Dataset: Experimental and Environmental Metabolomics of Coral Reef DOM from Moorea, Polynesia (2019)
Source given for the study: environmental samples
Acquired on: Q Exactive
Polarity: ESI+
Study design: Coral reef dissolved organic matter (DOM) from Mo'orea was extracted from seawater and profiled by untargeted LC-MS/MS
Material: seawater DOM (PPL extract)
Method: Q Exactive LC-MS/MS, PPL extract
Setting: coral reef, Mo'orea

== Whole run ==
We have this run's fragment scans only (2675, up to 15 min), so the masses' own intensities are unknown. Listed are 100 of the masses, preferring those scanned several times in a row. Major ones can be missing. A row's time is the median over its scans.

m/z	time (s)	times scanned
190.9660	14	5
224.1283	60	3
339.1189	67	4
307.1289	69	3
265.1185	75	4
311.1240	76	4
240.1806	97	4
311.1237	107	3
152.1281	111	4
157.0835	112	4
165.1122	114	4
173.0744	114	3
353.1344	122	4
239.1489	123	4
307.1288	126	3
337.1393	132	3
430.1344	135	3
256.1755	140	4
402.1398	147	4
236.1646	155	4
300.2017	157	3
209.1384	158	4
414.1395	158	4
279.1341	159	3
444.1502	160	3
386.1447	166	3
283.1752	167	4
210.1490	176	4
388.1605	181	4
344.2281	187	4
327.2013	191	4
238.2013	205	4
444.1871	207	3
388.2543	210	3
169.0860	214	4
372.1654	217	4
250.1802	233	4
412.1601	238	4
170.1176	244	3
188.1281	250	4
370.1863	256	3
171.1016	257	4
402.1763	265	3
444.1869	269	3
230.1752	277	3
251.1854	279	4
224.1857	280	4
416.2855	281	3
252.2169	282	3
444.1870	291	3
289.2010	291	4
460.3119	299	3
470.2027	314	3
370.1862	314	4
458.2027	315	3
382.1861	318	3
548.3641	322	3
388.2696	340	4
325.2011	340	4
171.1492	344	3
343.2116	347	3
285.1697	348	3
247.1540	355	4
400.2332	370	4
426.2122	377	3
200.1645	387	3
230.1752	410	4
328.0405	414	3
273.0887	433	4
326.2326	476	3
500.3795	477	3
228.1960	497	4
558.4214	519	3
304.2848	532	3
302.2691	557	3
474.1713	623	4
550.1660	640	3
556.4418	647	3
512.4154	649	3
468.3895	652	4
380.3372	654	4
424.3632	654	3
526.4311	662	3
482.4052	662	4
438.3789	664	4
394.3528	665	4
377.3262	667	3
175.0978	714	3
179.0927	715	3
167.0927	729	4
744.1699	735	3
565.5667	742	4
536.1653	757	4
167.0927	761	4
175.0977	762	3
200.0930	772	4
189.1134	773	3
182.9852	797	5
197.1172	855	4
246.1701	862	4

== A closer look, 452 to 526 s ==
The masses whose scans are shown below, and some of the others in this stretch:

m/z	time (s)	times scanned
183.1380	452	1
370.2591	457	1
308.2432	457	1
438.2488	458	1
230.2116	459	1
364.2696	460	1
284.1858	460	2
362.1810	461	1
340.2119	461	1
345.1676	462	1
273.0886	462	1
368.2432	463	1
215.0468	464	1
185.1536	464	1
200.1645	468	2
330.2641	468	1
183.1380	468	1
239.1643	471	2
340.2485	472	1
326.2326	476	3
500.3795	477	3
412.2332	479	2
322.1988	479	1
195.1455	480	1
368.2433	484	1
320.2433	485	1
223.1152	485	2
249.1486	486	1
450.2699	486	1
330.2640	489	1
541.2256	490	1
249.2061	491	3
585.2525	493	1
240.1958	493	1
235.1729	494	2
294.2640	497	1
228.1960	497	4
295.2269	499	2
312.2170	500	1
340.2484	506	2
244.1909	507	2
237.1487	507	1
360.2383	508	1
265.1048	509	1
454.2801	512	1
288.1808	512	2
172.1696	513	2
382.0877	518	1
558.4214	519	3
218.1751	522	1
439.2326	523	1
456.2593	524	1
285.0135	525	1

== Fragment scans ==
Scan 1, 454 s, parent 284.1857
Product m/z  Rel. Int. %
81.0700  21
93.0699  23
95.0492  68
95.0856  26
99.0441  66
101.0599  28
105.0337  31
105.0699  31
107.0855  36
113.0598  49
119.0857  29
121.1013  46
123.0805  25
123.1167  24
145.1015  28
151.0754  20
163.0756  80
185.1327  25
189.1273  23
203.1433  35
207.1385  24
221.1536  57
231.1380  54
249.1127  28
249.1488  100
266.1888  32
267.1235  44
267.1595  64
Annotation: C15H26NO4+; most likely C15H22O4 as [M+NH4]+. No structure assigned. Estimated probability 0.97.
Peaks:
  81.0700 C6H9+
  93.0699 C7H9+
  95.0492 C6H7O+
  95.0856 C7H11+
  99.0441 C5H7O2+
  101.0599 C5H9O2+
  105.0337 C7H5O+
  105.0699 C8H9+
  107.0855 C8H11+
  113.0598 C6H9O2+
  119.0857 C9H11+
  121.1013 C9H13+
  123.0805 C8H11O+
  123.1167 C9H15+
  145.1015 C11H13+
  151.0754 C9H11O2+
  185.1327 C14H17+
  189.1273 C13H17O+
  203.1433 C14H19O+
  207.1385 C13H19O2+
  221.1536 C14H21O2+
  231.1380 C15H19O2+
  249.1488 C15H21O3+
  267.1595 C15H23O4+

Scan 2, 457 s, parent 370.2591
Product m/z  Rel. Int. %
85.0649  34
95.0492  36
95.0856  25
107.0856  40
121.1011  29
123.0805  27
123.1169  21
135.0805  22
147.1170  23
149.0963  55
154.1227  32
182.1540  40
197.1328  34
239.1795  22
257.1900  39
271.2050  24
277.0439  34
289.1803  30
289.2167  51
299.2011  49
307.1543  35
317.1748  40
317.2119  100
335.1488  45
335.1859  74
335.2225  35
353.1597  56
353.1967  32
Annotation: The ion is C20H36NO5+. Estimated probability 0.97.
Peaks:
  85.0649 C5H9O+
  95.0492 C6H7O+
  95.0856 C7H11+
  107.0856 C8H11+
  121.1011 C9H13+
  123.0805 C8H11O+
  123.1169 C9H15+
  135.0805 C9H11O+
  147.1170 C11H15+
  149.0963 C10H13O+
  154.1227 C9H16NO+
  182.1540 C11H20NO+
  197.1328 C15H17+
  239.1795 C18H23+
  257.1900 C18H25O+
  271.2050 C19H27O+
  289.1803 C18H25O3+
  289.2167 C19H29O2+
  299.2011 C20H27O2+
  317.2119 C20H29O3+
  335.2225 C20H31O4+

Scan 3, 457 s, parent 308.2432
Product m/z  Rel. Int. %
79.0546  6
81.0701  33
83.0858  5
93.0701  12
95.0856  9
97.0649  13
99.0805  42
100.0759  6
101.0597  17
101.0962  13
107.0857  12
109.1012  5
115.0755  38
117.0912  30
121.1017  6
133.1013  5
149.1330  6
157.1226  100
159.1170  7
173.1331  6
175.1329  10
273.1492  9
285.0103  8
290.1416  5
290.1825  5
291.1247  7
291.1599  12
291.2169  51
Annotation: The ion is C15H34NO5+. Estimated probability 0.98.
Peaks:
  79.0546 C6H7+
  81.0701 C6H9+
  83.0858 C6H11+
  93.0701 C7H9+
  95.0856 C7H11+
  97.0649 C6H9O+
  99.0805 C6H11O+
  101.0597 C5H9O2+
  101.0962 C6H13O+
  107.0857 C8H11+
  109.1012 C8H13+
  115.0755 C6H11O2+
  117.0912 C6H13O2+
  121.1017 C9H13+
  133.1013 C10H13+
  149.1330 C11H17+
  157.1226 C9H17O2+
  159.1170 C12H15+
  175.1329 C9H19O3+
  291.2169 C15H31O5+

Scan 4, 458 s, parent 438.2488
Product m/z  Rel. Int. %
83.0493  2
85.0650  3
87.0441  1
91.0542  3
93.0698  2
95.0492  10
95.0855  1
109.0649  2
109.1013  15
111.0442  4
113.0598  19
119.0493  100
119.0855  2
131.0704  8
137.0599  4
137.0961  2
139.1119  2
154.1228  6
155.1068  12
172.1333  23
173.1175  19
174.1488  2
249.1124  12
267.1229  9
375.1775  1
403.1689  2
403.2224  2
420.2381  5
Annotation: The ion is C23H36NO7+. Estimated probability 0.97.
Peaks:
  95.0492 C6H7O+
  109.1013 C8H13+
  113.0598 C6H9O2+
  119.0493 C8H7O+
  131.0704 C6H11O3+
  137.0599 C8H9O2+
  154.1228 C9H16NO+
  155.1068 C9H15O2+
  172.1333 C9H18NO2+
  173.1175 C9H17O3+
  249.1124 C14H17O4+
  267.1229 C14H19O5+
  420.2381 C23H34NO6+

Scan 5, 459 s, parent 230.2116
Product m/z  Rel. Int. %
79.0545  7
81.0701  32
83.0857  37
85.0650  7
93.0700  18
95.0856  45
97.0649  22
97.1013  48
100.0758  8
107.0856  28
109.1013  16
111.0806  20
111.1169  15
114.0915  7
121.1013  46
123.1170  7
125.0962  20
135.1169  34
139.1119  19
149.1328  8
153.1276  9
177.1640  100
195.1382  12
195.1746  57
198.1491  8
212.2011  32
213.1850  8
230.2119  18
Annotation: The ion is C13H28NO2+. Estimated probability 0.99. Likely class: Fatty Acyls.
Peaks:
  79.0545 C6H7+
  81.0701 C6H9+
  83.0857 C6H11+
  85.0650 C5H9O+
  93.0700 C7H9+
  95.0856 C7H11+
  97.0649 C6H9O+
  97.1013 C7H13+
  100.0758 C5H10NO+
  107.0856 C8H11+
  109.1013 C8H13+
  111.0806 C7H11O+
  111.1169 C8H15+
  114.0915 C6H12NO+
  121.1013 C9H13+
  123.1170 C9H15+
  125.0962 C8H13O+
  135.1169 C10H15+
  149.1328 C11H17+
  153.1276 C10H17O+
  177.1640 C13H21+
  195.1746 C13H23O+
  212.2011 C13H26NO+
  213.1850 C13H25O2+
  230.2119 precursor

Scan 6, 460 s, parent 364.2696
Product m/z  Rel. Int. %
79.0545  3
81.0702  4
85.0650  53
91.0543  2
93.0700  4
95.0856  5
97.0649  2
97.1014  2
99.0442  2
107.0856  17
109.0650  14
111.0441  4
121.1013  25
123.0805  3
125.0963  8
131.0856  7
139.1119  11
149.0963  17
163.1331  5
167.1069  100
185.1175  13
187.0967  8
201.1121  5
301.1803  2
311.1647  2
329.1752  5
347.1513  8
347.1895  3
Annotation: C18H38NO6+; most likely C18H34O6 as [M+NH4]+. No structure assigned. Estimated probability 0.98.
Peaks:
  85.0650 C5H9O+
  95.0856 C7H11+
  107.0856 C8H11+
  109.0650 C7H9O+
  121.1013 C9H13+
  125.0963 C8H13O+
  131.0856 C10H11+
  139.1119 C9H15O+
  149.0963 C10H13O+
  163.1331 C8H19O3+
  167.1069 C10H15O2+
  185.1175 C10H17O3+
  187.0967 C9H15O4+

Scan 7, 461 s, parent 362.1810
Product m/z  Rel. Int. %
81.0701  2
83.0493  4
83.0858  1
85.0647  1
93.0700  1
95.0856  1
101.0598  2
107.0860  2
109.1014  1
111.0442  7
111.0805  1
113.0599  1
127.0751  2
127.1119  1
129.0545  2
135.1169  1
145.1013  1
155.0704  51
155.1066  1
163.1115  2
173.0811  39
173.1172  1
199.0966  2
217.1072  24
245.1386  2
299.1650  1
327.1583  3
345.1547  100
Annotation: C16H28NO8+; most likely C16H24O8 as [M+NH4]+. No structure assigned. Estimated probability 0.99. Likely class: Carboxylic acids and derivatives.
Peaks:
  83.0493 C5H7O+
  111.0442 C6H7O2+
  155.0704 C8H11O3+
  173.0811 C8H13O4+
  217.1072 C10H17O5+
  345.1547 C16H25O8+
Structure candidates for C16H24O8 [M+NH4]+, most likely first:
  1,4,11,14-tetraoxacycloicosane-5,10,15,20-tetrone, O=C1CCCCC(=O)OCCOC(=O)CCCCC(=O)OCCO1 (0.44)
  1,6,11,16-tetraoxacycloicosane-2,5,12,15-tetrone, O=C1CCC(=O)OCCCCOC(=O)CCC(=O)OCCCCO1 (0.03)
  not listed (0.53)

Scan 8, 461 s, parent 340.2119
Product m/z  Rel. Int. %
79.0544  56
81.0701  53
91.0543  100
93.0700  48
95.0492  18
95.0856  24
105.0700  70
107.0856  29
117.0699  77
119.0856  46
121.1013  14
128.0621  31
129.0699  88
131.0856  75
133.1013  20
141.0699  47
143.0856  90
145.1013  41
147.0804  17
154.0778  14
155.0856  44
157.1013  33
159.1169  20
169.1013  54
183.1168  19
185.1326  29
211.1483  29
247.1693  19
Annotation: C18H30NO5+; most likely C18H26O5 as [M+NH4]+. No structure assigned. Estimated probability 0.95.
Peaks:
  79.0544 C6H7+
  81.0701 C6H9+
  91.0543 C7H7+
  93.0700 C7H9+
  95.0492 C6H7O+
  95.0856 C7H11+
  105.0700 C8H9+
  107.0856 C8H11+
  117.0699 C9H9+
  119.0856 C9H11+
  121.1013 C9H13+
  128.0621 C10H8+•
  129.0699 C10H9+
  131.0856 C10H11+
  133.1013 C10H13+
  141.0699 C11H9+
  143.0856 C11H11+
  145.1013 C11H13+
  147.0804 C10H11O+
  154.0778 C12H10+•
  155.0856 C12H11+
  157.1013 C12H13+
  159.1169 C12H15+
  169.1013 C13H13+
  183.1168 C14H15+
  185.1326 C14H17+
  211.1483 C16H19+
  247.1693 C16H23O2+

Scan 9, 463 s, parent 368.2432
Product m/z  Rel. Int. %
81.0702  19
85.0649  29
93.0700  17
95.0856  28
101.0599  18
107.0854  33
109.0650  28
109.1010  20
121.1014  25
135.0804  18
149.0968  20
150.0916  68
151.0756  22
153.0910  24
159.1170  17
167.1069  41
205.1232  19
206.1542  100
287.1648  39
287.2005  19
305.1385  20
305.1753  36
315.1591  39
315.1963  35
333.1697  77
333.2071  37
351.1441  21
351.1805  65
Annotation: The ion is C20H34NO5+. Estimated probability 0.91.
Peaks:
  81.0702 C6H9+
  85.0649 C5H9O+
  93.0700 C7H9+
  95.0856 C7H11+
  101.0599 C5H9O2+
  107.0854 C8H11+
  109.0650 C7H9O+
  109.1010 C8H13+
  121.1014 C9H13+
  135.0804 C9H11O+
  149.0968 C10H13O+
  150.0916 C9H12NO+
  151.0756 C9H11O2+
  153.0910 C9H13O2+
  159.1170 C12H15+
  167.1069 C10H15O2+
  205.1232 C13H17O2+
  206.1542 C13H20NO+
  287.1648 C18H23O3+
  287.2005 C19H27O2+
  305.1753 C18H25O4+
  315.1963 C20H27O3+
  333.2071 C20H29O4+

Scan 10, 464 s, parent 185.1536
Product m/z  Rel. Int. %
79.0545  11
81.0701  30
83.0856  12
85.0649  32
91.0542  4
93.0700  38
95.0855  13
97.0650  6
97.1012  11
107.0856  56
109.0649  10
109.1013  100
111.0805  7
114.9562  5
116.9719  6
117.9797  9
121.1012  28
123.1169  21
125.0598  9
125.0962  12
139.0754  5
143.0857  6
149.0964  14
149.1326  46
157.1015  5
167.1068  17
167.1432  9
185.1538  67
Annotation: C11H21O2+; most likely C11H20O2 as [M+H]+. No structure assigned. Estimated probability 0.88.
Peaks:
  79.0545 C6H7+
  81.0701 C6H9+
  83.0856 C6H11+
  85.0649 C5H9O+
  91.0542 C7H7+
  93.0700 C7H9+
  95.0855 C7H11+
  97.0650 C6H9O+
  97.1012 C7H13+
  107.0856 C8H11+
  109.1013 C8H13+
  111.0805 C7H11O+
  121.1012 C9H13+
  123.1169 C9H15+
  125.0962 C8H13O+
  149.1326 C11H17+
  167.1432 C11H19O+
  185.1538 precursor

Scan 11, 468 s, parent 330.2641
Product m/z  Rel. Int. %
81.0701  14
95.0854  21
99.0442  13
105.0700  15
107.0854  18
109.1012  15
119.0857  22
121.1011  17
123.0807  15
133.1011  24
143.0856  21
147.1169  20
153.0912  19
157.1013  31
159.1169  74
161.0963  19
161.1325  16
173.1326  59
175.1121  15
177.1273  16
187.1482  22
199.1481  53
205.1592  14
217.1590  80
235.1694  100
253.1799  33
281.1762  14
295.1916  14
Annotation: The ion is C18H36NO4+. Estimated probability 0.94.
Peaks:
  81.0701 C6H9+
  95.0854 C7H11+
  99.0442 C5H7O2+
  105.0700 C8H9+
  107.0854 C8H11+
  109.1012 C8H13+
  119.0857 C9H11+
  121.1011 C9H13+
  123.0807 C8H11O+
  133.1011 C10H13+
  143.0856 C11H11+
  147.1169 C11H15+
  153.0912 C9H13O2+
  157.1013 C12H13+
  159.1169 C12H15+
  161.0963 C11H13O+
  161.1325 C12H17+
  173.1326 C13H17+
  175.1121 C12H15O+
  177.1273 C12H17O+
  199.1481 C15H19+
  217.1590 C15H21O+
  235.1694 C15H23O2+
  253.1799 C15H25O3+

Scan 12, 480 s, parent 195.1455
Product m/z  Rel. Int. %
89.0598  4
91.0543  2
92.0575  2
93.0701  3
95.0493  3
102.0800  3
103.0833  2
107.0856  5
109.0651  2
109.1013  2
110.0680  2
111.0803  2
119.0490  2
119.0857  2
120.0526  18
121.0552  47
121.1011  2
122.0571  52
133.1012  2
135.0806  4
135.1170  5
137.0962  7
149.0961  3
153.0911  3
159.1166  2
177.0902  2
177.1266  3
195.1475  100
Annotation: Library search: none. No formula scored well.

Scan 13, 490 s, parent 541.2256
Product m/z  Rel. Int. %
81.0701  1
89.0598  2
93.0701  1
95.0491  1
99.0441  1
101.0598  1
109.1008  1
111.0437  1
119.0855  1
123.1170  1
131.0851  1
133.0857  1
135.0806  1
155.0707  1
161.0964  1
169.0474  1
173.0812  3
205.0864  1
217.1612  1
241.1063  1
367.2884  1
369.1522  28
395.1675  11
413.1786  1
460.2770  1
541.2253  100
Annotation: C24H38NaO12+; most likely C24H38O12 as [M+Na]+. No structure assigned. Estimated probability 0.97. Likely class: Carboxylic acids and derivatives.
Peaks:
  89.0598 C4H9O2+
  111.0437 C6H7O2+
  173.0812 C8H13O4+
  369.1522 C16H26NaO8+
  395.1675 C18H28NaO8+
  541.2253 precursor
Structure candidates for C24H38O12 [M+Na]+, most likely first:
  O=C(O)CCCCC(=O)OCCOC(=O)CCCCCCC(=O)OCCOC(=O)CCCCC(=O)O (in silico) (0.15)
  not listed (0.85)

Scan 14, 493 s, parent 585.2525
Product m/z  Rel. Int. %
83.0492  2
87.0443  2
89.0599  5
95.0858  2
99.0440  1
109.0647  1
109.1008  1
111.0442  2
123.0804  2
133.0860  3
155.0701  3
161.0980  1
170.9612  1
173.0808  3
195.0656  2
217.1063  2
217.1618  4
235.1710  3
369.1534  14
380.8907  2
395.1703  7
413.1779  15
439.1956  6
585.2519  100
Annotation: C26H42NaO13+; most likely C26H42O13 as [M+Na]+. No structure assigned. Estimated probability 0.94.
Peaks:
  83.0492 C5H7O+
  87.0443 C4H7O2+
  89.0599 C4H9O2+
  95.0858 C7H11+
  99.0440 C5H7O2+
  109.0647 C7H9O+
  109.1008 C8H13+
  111.0442 C6H7O2+
  123.0804 C8H11O+
  133.0860 C6H13O3+
  155.0701 C8H11O3+
  173.0808 C8H13O4+
  195.0656 C10H11O4+
  217.1063 C10H17O5+
  395.1703 C20H27O8+
  413.1779 C18H30NaO9+
  585.2519 precursor

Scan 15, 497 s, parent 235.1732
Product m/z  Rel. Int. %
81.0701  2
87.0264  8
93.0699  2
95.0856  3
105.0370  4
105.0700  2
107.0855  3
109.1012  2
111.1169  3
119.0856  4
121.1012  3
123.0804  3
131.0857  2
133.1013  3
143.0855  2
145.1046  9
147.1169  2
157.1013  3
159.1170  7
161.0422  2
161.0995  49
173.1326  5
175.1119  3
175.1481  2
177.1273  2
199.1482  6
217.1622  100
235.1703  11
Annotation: C12H27O2S+; most likely C12H26O2S as [M+H]+. No structure assigned. Estimated probability 0.73.
Peaks:
  87.0264 C4H7S+
  105.0370 C4H9OS+
  145.1046 C8H17S+
  161.0995 C8H17OS+
  217.1622 C12H25OS+
  235.1703 precursor

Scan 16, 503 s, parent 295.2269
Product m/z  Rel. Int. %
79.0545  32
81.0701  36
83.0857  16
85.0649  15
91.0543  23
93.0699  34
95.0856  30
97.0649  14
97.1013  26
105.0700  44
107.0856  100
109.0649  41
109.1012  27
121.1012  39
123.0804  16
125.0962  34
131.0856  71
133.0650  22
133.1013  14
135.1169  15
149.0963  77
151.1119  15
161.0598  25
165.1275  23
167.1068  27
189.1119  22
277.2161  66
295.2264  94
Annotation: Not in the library, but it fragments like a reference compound (CC1=C(CCC(C)CC(=O)O)C2(C)CCCC(C)(C)C2C(=O)C1) offset by -26.0157 = -C2H2. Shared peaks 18, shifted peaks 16. Ion C18H31O3+, neutral C18H30O3. The scaffold is a hypothesis.
Peaks:
  79.0545 C6H7+
  81.0701 C6H9+
  83.0857 C6H11+
  91.0543 C7H7+
  93.0699 C7H9+
  95.0856 C7H11+
  97.0649 C6H9O+
  97.1013 C7H13+
  105.0700 C8H9+
  107.0856 C8H11+
  109.0649 C7H9O+
  109.1012 C8H13+
  121.1012 C9H13+
  123.0804 C8H11O+
  125.0962 C8H13O+
  131.0856 C10H11+
  133.1013 C10H13+
  135.1169 C10H15+
  149.0963 C10H13O+
  151.1119 C10H15O+
  165.1275 C11H17O+
  167.1068 C10H15O2+
  277.2161 C18H29O2+
  295.2264 precursor

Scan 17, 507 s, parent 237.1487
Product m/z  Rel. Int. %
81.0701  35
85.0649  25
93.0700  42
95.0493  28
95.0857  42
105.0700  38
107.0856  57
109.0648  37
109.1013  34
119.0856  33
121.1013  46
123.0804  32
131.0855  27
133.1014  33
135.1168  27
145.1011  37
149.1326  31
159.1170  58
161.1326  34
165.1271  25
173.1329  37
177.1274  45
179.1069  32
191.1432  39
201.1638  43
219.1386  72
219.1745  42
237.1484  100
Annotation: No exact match. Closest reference: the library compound, CC1=C(CCC(C)CC(=O)O)C2(C)CCCC(C)(C)C2C(=O)C1 ([M+H]+ 321.2424), shifted by -84.0939 (-C6H12). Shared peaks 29, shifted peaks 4. Ion C14H21O3+, neutral C14H20O3. Treat the relationship as a lead only.
Peaks:
  81.0701 C6H9+
  93.0700 C7H9+
  95.0493 C6H7O+
  95.0857 C7H11+
  105.0700 C8H9+
  107.0856 C8H11+
  109.0648 C7H9O+
  109.1013 C8H13+
  119.0856 C9H11+
  121.1013 C9H13+
  123.0804 C8H11O+
  131.0855 C10H11+
  133.1014 C10H13+
  135.1168 C10H15+
  145.1011 C11H13+
  149.1326 C11H17+
  159.1170 C12H15+
  161.1326 C12H17+
  165.1271 C11H17O+
  173.1329 C13H17+
  177.1274 C12H17O+
  179.1069 C11H15O2+
  191.1432 C13H19O+
  219.1386 C14H19O2+
  237.1484 precursor

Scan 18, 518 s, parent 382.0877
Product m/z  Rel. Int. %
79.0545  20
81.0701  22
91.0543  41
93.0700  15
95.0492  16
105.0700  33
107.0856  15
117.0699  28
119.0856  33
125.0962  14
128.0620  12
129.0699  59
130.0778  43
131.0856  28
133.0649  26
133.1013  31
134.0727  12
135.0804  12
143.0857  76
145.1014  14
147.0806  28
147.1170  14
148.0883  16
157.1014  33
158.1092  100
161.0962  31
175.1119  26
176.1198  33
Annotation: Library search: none. Formula candidates: C15H16N3O9+, score 0.78. If right, neutral C15H15N3O9, [M+H]+. Under C15H16N3O9+: assigned product ions: 175.1119 C12H15O+, 161.0962 C11H13O+, 157.1014 C12H13+, 147.0806 C10H11O+, 145.1014 C11H13+, 143.0857 C11H11+, 135.0804 C9H11O+, 133.1013 C10H13+, 133.0649 C9H9O+, 131.0856 C10H11+, 129.0699 C10H9+, 119.0856 C9H11+, 117.0699 C9H9+, 107.0856 C8H11+, 105.0700 C8H9+, 95.0492 C6H7O+, 93.0700 C7H9+, 91.0543 C7H7+, 81.0701 C6H9+, 79.0545 C6H7+.

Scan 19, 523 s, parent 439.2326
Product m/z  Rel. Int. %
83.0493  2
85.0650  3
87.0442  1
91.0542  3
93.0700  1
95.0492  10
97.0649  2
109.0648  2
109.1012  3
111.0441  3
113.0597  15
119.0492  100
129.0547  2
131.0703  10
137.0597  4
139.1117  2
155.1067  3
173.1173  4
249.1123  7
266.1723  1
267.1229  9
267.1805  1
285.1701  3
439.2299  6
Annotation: Ion formula probably C23H35O8+. Estimated probability 0.63.
Peaks:
  95.0492 C6H7O+
  113.0597 C6H9O2+
  119.0492 C8H7O+
  131.0703 C6H11O3+
  173.1173 C9H17O3+
  249.1123 C14H17O4+
  267.1229 C14H19O5+
  439.2299 precursor

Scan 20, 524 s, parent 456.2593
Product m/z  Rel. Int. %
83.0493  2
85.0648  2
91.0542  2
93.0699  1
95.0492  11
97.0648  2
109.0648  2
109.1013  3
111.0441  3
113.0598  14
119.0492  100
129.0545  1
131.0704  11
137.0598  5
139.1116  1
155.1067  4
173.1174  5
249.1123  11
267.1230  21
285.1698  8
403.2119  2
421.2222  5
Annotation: C23H38NO8+; most likely C23H34O8 as [M+NH4]+. No structure assigned. Estimated probability 0.98.
Peaks:
  95.0492 C6H7O+
  113.0598 C6H9O2+
  119.0492 C8H7O+
  131.0704 C6H11O3+
  137.0598 C8H9O2+
  173.1174 C9H17O3+
  249.1123 C14H17O4+
  267.1230 C14H19O5+
  285.1698 C15H25O5+
  421.2222 C23H33O7+

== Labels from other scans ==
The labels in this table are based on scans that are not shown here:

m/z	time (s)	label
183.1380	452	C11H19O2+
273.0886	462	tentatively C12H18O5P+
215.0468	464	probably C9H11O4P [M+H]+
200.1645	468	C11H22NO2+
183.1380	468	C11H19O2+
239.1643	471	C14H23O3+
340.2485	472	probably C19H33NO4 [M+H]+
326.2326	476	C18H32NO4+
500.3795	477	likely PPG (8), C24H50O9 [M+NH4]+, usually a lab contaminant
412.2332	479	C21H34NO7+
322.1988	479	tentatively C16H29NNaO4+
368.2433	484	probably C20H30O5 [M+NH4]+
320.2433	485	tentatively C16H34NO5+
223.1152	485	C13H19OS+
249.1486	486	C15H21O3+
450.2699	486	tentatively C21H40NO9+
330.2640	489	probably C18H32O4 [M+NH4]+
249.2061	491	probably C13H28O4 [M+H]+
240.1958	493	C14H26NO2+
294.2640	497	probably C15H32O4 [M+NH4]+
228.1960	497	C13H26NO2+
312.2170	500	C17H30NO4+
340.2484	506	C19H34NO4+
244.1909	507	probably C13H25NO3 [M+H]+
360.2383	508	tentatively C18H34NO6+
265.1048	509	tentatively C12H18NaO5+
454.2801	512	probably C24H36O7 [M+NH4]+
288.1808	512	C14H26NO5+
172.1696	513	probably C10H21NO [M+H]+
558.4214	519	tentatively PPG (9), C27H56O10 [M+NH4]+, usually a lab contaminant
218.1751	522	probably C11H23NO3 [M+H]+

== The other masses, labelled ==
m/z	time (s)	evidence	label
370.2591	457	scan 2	C20H36NO5+
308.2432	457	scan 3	C15H34NO5+
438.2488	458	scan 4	C23H36NO7+
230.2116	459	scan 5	C13H28NO2+
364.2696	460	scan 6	probably C18H34O6 [M+NH4]+
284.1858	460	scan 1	probably C15H22O4 [M+NH4]+
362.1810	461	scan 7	probably C16H24O8 [M+NH4]+
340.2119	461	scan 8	probably C18H26O5 [M+NH4]+
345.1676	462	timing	probably [M+Na]+ of the molecule that gives 340.2119 (C18H26O5)
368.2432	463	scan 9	C20H34NO5+
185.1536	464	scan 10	probably C11H20O2 [M+H]+
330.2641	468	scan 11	C18H36NO4+
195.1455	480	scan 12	unknown
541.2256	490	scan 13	probably C24H38O12 [M+Na]+
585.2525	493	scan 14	probably C26H42O13 [M+Na]+
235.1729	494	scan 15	probably C12H26O2S [M+H]+
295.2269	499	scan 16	C18H31O3+
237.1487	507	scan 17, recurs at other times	probably C14H20O3 [M+H]+ (perhaps background, or a peak's tail)
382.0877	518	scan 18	unknown
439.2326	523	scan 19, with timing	probably [M+H]+ of the molecule that gives 456.2593 (C23H34O8)
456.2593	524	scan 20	probably C23H34O8 [M+NH4]+
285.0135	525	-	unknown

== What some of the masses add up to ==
- At 461 s, 2 masses probably come from one molecule, C18H26O5: 340.2119 [M+NH4]+ and 345.1676 [M+Na]+.
- At 524 s, 2 masses probably come from one molecule, C23H34O8: 456.2593 [M+NH4]+ and 439.2326 [M+H]+.